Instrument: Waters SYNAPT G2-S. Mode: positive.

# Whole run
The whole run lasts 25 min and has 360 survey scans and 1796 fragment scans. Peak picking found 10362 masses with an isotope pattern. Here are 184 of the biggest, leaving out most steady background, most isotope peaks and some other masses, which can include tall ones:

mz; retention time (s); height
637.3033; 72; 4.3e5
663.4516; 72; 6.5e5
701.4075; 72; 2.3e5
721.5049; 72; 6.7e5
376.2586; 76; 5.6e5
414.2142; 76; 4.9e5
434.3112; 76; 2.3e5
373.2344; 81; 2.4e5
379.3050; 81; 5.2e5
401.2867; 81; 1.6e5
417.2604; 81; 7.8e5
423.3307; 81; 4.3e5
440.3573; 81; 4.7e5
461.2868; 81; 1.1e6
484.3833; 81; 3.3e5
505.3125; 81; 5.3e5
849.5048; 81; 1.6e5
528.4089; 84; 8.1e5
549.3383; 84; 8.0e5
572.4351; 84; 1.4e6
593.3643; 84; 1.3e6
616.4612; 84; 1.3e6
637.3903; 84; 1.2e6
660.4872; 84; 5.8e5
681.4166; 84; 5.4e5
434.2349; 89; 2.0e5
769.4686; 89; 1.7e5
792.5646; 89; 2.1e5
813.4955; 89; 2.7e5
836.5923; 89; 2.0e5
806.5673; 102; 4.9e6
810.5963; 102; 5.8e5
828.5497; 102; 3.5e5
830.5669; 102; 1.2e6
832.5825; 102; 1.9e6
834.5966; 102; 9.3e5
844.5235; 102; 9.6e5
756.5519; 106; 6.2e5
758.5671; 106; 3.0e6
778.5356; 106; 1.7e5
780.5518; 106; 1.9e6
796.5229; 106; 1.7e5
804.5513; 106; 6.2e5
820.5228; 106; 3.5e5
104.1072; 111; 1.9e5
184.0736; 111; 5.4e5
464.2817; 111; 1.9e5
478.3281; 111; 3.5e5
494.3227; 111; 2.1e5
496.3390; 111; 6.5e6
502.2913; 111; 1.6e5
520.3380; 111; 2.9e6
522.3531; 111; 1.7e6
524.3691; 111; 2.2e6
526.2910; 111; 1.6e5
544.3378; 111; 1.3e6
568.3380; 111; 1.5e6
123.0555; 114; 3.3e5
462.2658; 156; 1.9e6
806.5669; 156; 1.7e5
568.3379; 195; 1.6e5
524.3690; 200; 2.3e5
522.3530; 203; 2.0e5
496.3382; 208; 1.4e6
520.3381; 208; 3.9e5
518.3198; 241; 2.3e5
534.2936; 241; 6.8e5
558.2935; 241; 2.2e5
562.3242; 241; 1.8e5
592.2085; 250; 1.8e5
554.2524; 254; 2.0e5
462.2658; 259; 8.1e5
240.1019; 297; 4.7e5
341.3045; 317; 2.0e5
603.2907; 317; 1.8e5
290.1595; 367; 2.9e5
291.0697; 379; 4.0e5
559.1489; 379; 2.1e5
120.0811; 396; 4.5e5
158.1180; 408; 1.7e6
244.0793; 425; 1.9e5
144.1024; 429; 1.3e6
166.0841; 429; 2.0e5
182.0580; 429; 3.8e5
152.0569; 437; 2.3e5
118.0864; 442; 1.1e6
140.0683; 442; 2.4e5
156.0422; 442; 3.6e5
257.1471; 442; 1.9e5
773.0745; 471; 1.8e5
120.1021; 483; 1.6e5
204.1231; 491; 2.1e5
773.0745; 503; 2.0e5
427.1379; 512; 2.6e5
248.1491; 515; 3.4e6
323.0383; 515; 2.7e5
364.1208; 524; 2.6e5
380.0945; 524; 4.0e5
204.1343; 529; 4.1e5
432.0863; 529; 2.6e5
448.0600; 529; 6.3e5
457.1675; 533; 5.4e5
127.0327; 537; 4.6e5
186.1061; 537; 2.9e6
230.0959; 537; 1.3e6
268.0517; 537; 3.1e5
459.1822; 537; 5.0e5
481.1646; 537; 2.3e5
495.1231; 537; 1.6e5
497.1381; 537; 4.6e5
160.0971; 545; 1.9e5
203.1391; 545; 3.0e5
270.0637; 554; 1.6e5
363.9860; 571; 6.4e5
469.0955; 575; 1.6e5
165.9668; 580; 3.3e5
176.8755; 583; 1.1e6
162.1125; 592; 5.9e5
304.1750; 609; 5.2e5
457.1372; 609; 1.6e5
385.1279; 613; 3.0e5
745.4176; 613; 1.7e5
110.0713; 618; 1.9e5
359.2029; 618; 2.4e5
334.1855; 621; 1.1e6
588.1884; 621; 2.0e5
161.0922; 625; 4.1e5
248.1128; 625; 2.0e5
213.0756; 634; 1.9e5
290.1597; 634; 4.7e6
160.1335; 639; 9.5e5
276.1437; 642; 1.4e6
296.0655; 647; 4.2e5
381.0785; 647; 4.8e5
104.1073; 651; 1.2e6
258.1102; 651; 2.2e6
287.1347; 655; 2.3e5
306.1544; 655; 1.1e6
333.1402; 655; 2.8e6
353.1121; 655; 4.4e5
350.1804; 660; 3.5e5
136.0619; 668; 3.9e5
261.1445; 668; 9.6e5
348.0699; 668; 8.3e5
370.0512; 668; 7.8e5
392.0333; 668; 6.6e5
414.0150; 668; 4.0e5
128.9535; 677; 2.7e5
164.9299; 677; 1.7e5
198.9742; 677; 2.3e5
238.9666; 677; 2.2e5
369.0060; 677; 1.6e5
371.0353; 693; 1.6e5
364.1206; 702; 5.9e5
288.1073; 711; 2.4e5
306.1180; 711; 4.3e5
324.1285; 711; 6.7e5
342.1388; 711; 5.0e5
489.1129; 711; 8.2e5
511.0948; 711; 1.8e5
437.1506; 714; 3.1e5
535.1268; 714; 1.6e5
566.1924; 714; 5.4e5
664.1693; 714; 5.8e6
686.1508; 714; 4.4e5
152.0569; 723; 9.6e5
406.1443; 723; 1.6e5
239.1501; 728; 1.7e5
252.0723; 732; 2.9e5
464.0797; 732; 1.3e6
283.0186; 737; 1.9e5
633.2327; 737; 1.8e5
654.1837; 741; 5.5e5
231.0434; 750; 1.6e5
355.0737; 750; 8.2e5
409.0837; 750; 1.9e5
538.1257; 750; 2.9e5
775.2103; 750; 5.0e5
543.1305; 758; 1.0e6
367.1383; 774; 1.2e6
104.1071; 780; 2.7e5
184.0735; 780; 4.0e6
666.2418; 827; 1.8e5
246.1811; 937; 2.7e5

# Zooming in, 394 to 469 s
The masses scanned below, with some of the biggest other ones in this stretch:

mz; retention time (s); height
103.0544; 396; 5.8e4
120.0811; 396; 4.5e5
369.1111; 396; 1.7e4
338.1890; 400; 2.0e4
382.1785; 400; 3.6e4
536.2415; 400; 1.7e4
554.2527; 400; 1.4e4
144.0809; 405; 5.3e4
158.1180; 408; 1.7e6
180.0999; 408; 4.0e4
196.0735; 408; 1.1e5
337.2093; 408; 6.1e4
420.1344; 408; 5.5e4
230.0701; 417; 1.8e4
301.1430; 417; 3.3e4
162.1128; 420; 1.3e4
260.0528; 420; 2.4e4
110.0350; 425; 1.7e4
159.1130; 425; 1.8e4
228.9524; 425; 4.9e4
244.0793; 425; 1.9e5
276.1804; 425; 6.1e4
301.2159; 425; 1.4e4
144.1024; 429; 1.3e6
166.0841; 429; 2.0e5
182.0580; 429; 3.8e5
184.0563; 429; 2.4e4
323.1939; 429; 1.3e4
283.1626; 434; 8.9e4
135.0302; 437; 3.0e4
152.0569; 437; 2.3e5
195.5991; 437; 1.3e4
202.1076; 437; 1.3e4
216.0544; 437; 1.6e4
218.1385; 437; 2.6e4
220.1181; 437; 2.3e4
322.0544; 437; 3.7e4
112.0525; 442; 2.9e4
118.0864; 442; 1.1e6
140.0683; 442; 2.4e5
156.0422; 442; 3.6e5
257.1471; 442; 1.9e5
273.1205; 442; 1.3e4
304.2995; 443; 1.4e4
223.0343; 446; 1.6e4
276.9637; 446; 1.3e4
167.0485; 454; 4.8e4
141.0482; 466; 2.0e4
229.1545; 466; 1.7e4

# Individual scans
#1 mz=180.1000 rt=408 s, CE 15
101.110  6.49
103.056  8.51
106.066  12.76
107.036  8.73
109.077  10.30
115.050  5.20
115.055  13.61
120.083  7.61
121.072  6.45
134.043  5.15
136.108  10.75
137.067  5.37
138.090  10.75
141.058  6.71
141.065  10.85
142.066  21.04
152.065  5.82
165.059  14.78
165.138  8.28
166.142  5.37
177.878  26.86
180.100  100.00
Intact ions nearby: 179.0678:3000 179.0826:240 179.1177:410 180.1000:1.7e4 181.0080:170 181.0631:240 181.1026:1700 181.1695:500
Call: Losses from the precursor: C2H2O to 138.090. By mass alone: 109.077 C6H9N2+, 106.066 C7H8N+. No formula scored well. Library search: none.

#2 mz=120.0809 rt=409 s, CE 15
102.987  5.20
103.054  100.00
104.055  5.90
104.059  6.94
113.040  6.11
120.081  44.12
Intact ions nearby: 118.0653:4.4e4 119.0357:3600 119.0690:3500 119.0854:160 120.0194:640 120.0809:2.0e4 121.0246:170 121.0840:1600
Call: The ion is C8H10N+.
Peak formulas, by exact mass: 120.081 C8H10N+ (precursor) | 103.054 C8H7+ loss of NH3

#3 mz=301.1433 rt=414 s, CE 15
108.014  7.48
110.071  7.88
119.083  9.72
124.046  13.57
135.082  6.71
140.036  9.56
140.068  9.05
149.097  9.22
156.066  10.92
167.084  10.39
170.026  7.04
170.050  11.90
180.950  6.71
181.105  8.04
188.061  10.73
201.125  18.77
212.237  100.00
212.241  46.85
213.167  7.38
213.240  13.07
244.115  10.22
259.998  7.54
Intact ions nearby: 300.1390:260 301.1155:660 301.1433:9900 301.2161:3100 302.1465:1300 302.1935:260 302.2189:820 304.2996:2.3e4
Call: By mass alone: 149.097 C10H13O+, 135.082 C9H11O+. No formula scored well. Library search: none.

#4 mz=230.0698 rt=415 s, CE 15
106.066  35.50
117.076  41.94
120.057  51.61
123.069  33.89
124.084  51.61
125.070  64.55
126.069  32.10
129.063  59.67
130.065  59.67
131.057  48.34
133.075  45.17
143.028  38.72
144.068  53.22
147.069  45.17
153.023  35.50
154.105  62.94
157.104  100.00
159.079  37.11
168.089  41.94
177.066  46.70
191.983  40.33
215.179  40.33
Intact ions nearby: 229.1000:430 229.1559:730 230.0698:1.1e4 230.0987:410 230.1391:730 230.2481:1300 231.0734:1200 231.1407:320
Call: By mass alone: 106.066 C7H8N+. No formula scored well. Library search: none.

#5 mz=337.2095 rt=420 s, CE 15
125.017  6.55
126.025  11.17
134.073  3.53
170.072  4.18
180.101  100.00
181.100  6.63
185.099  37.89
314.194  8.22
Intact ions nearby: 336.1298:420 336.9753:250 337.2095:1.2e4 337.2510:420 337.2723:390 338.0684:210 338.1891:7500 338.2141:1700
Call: Tentative composition C16H30N2NaO4+.
Peak formulas, by exact mass: 180.101 C8H15NNaO2+

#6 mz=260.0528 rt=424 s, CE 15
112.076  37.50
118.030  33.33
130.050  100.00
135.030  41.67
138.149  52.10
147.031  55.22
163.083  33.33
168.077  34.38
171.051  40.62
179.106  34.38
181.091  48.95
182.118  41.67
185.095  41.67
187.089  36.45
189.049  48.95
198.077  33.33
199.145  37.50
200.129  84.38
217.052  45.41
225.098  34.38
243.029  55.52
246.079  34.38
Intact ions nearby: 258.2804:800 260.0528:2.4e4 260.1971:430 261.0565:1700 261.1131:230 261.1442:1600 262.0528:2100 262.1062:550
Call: Losses from the precursor: NH3 to 243.029. By mass alone: 130.050 C5H8NO3+. No formula scored well. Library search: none.

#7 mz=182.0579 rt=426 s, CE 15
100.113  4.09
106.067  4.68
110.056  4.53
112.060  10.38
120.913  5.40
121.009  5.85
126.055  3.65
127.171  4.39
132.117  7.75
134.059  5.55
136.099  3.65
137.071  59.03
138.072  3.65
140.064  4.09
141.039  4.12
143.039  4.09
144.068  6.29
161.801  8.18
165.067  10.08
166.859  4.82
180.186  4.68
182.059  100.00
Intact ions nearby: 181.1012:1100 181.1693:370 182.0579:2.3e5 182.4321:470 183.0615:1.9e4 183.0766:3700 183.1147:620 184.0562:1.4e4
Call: Tentative composition C7H13KNO2+. This ion alone may not settle the call.

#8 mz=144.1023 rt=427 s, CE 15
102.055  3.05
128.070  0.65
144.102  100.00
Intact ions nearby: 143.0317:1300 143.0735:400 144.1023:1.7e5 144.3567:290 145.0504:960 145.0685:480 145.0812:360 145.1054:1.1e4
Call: Comes out with scan 7, and the two masses fit one molecule, C7H13NO2, as [M+K]+ there and [M+H]+ here. That would make the ion C7H14NO2+.
Peak formulas, by exact mass: 144.102 C7H14NO2+ (precursor) | 128.070 C6H10NO2+ loss of CH4 | 102.055 C4H8NO2+ loss of C3H6

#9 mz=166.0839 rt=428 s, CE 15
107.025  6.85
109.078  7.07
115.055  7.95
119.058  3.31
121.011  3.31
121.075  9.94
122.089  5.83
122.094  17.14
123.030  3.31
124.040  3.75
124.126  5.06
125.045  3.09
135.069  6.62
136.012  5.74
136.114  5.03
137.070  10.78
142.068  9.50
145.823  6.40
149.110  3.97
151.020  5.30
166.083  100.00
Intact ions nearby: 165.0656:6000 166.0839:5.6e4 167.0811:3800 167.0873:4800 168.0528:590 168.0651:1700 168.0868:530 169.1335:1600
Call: Elutes with scan 7, and the two masses fit one molecule, C7H13NO2, as [M+K]+ there and [M+Na]+ here. So this ion is probably C7H13NNaO2+.

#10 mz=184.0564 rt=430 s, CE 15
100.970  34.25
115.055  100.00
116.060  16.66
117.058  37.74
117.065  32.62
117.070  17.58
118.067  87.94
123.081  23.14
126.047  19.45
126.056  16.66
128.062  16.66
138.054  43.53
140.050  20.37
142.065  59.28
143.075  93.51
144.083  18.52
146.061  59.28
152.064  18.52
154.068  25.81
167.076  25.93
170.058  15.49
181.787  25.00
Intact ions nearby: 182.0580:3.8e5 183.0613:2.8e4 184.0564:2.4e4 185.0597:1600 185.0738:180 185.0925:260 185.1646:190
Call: Tentative composition C6H11NNaO4+. Possibly formed in the source. Much of the strong signal is not assigned to this ion.

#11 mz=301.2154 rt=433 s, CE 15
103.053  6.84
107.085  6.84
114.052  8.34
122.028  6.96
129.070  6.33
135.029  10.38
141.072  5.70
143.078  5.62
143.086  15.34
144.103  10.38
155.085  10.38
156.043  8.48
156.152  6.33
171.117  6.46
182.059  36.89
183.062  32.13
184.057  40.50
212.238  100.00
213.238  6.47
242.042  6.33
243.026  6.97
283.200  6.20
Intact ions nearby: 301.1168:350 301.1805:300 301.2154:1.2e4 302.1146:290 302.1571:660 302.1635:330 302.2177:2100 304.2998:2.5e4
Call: Tentative composition C20H29O2+. Much of the strong signal is not assigned to this ion.

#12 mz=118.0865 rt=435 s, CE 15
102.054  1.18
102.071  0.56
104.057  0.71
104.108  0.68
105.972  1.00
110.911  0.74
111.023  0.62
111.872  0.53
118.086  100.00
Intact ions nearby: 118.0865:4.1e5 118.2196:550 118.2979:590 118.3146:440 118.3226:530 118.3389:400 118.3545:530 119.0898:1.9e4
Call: Tentative composition C5H12NO2+.

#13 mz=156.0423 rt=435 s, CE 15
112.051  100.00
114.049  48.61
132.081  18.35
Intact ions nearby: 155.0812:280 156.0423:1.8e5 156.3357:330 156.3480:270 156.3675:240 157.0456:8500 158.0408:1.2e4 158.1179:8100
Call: Comes out with scan 12, and together they fit one molecule, C5H11NO2, as [M+H]+ there and [M+K]+ here. Without that clue: Tentative composition C3H11NO4P+.

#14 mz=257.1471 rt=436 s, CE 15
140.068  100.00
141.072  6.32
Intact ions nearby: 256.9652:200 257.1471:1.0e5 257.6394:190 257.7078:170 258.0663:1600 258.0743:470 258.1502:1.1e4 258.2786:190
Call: Appears at about the same time as scan 12, and together they fit one molecule, C5H11NO2, as [M+H]+ there and [2M+Na]+ here. The ion is then C10H22N2NaO4+.
Peak formulas, by exact mass: 140.068 C5H11NNaO2+

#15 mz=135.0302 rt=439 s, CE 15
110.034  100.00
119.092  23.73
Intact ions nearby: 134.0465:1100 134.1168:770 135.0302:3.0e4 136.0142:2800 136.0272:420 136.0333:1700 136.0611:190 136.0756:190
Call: The ion is C5H3N4O+. This ion alone may not settle the call. Much of the strong signal is not assigned to this ion.

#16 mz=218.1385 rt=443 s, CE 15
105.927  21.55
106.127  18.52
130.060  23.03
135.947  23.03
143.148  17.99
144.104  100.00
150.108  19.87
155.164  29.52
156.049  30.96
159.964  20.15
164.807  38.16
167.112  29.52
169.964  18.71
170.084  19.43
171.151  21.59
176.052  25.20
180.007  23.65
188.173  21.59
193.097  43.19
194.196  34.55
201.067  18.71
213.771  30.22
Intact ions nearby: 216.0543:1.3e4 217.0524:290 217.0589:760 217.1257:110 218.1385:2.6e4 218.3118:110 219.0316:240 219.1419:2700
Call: Tentative composition C10H20NO4+. Much of the strong signal is not assigned to this ion.

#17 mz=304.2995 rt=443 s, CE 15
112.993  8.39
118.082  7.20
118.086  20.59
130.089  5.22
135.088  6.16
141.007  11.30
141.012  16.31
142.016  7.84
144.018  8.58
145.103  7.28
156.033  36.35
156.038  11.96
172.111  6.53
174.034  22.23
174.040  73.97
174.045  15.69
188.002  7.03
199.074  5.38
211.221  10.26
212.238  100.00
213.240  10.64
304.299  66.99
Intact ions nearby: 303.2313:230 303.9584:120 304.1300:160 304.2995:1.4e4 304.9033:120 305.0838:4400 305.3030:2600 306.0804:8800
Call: Tentatively Benzododecinium, CCCCCCCCCCCC[N+](C)(C)Cc1ccccc1 or a related isomer (C21H38N, [M]+). Much of the strong signal is not assigned to this ion.

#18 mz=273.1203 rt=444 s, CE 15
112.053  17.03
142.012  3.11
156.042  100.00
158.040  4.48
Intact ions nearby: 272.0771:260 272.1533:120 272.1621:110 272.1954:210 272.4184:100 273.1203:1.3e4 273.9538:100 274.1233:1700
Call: Appears at about the same time as scan 12, and the two masses fit one molecule, C5H11NO2, as [M+H]+ there and [2M+K]+ here. The ion is then C10H22KN2O4+.
Peak formulas, by exact mass: 156.042 C5H11KNO2+ | 112.053 C4H11KN+

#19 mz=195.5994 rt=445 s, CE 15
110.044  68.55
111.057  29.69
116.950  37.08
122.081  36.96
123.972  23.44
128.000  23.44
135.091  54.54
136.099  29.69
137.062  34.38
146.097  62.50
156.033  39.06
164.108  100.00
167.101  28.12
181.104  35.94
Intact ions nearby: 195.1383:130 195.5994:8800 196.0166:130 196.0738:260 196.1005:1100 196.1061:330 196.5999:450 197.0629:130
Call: No formula scored well. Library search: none.

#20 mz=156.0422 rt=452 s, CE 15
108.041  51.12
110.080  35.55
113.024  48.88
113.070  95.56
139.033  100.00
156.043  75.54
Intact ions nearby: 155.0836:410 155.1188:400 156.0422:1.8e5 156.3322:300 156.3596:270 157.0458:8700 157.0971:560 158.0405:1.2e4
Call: This mass peaks at the same time as that of scan 12, and the two masses fit one molecule, C5H11NO2, as [M+H]+ there and [M+K]+ here. The ion is then C5H11KNO2+.

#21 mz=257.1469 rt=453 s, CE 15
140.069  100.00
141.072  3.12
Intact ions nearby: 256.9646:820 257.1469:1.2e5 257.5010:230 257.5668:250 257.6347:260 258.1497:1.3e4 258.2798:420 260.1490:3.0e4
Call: This mass peaks at the same time as that of scan 12, and together they fit one molecule, C5H11NO2, as [M+H]+ there and [2M+Na]+ here. So this ion is probably C10H22N2NaO4+.
Peak formulas, by exact mass: 140.069 C5H11NNaO2+

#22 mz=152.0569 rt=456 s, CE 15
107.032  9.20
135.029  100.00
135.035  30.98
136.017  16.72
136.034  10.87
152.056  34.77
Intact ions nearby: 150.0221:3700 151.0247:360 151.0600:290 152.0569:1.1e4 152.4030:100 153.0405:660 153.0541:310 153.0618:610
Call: The ion is C5H6N5O+. This scan alone may not settle the call.

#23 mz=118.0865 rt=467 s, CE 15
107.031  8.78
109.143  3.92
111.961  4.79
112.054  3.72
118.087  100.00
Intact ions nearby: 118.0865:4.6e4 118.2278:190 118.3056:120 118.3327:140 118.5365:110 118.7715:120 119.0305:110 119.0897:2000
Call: Tentative composition C5H12NO2+.

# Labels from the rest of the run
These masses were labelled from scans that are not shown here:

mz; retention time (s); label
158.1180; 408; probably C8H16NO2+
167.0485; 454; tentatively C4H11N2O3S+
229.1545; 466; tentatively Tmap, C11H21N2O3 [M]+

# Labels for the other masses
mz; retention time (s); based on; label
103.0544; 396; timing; probably an in-source fragment of the molecule that gives 120.0811 (C8H10N+)
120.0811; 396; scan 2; C8H10N+
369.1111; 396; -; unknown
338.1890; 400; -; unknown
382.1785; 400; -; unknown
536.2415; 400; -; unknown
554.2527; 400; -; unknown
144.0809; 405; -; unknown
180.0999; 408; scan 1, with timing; probably an in-source fragment of the molecule that gives 337.2093 (tentatively C16H30N2NaO4+)
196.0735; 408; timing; probably [M+K]+ of the molecule that gives 158.1180 (C8H15NO2)
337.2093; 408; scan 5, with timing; probably [2M+Na]+ of the molecule that gives 158.1180 (C8H15NO2)
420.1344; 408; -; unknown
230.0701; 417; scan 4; unknown
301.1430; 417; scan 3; unknown
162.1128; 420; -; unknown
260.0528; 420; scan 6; unknown
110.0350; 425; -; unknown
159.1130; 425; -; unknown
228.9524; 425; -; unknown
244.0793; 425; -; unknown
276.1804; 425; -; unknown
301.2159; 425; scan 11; tentatively C20H29O2+ (the spectrum may be mixed)
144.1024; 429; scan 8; tentatively C7H14NO2+, which with 166.0841 and 182.0580 fits [M+H]+ of C7H13NO2
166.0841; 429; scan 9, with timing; probably [M+Na]+ of the molecule that gives 144.1024 (tentatively C7H13NO2)
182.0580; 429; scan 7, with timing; probably [M+K]+ of the molecule that gives 144.1024 (tentatively C7H13NO2)
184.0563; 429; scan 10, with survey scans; probably an isotope peak of 182.0580, and not the ion that its scan alone suggests
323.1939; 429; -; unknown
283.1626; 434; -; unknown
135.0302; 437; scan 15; probably C5H3N4O+ (the spectrum may be mixed)
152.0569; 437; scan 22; probably C5H6N5O+
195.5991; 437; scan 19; unknown
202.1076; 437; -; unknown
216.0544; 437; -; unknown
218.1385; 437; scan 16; tentatively C10H20NO4+ (the spectrum may be mixed)
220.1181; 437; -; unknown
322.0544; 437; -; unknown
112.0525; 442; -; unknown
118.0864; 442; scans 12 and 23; tentatively C5H12NO2+, which with 140.0683, 257.1471 and 273.1205 fits [M+H]+ of C5H11NO2
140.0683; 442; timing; probably [M+Na]+ of the molecule that gives 118.0864 (tentatively C5H11NO2)
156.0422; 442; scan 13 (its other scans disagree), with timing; tentatively C3H11NO4P+, though it may just be [M+K]+ of the molecule that gives 118.0864 (tentatively C5H11NO2)
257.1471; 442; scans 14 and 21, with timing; probably [2M+Na]+ of the molecule that gives 118.0864 (tentatively C5H11NO2)
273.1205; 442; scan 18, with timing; probably [2M+K]+ of the molecule that gives 118.0864 (tentatively C5H11NO2)
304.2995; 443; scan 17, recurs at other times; tentatively Benzododecinium or an isomer, C21H38N [M]+ (the spectrum may be mixed), usually a lab contaminant (perhaps background, or a peak's tail)
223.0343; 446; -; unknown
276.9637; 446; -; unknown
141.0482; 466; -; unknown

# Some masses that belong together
- At 408 s, 3 masses probably come from one molecule, C8H15NO2: 158.1180 [M+H]+, 196.0735 [M+K]+ and 337.2093 [2M+Na]+.
- At 429 s, 3 masses probably come from one molecule, C7H13NO2: 144.1024 [M+H]+, 166.0841 [M+Na]+ and 182.0580 [M+K]+.
- At 442 s, 4 masses probably come from one molecule, C5H11NO2: 118.0864 [M+H]+, 140.0683 [M+Na]+, 257.1471 [2M+Na]+ and 273.1205 [2M+K]+.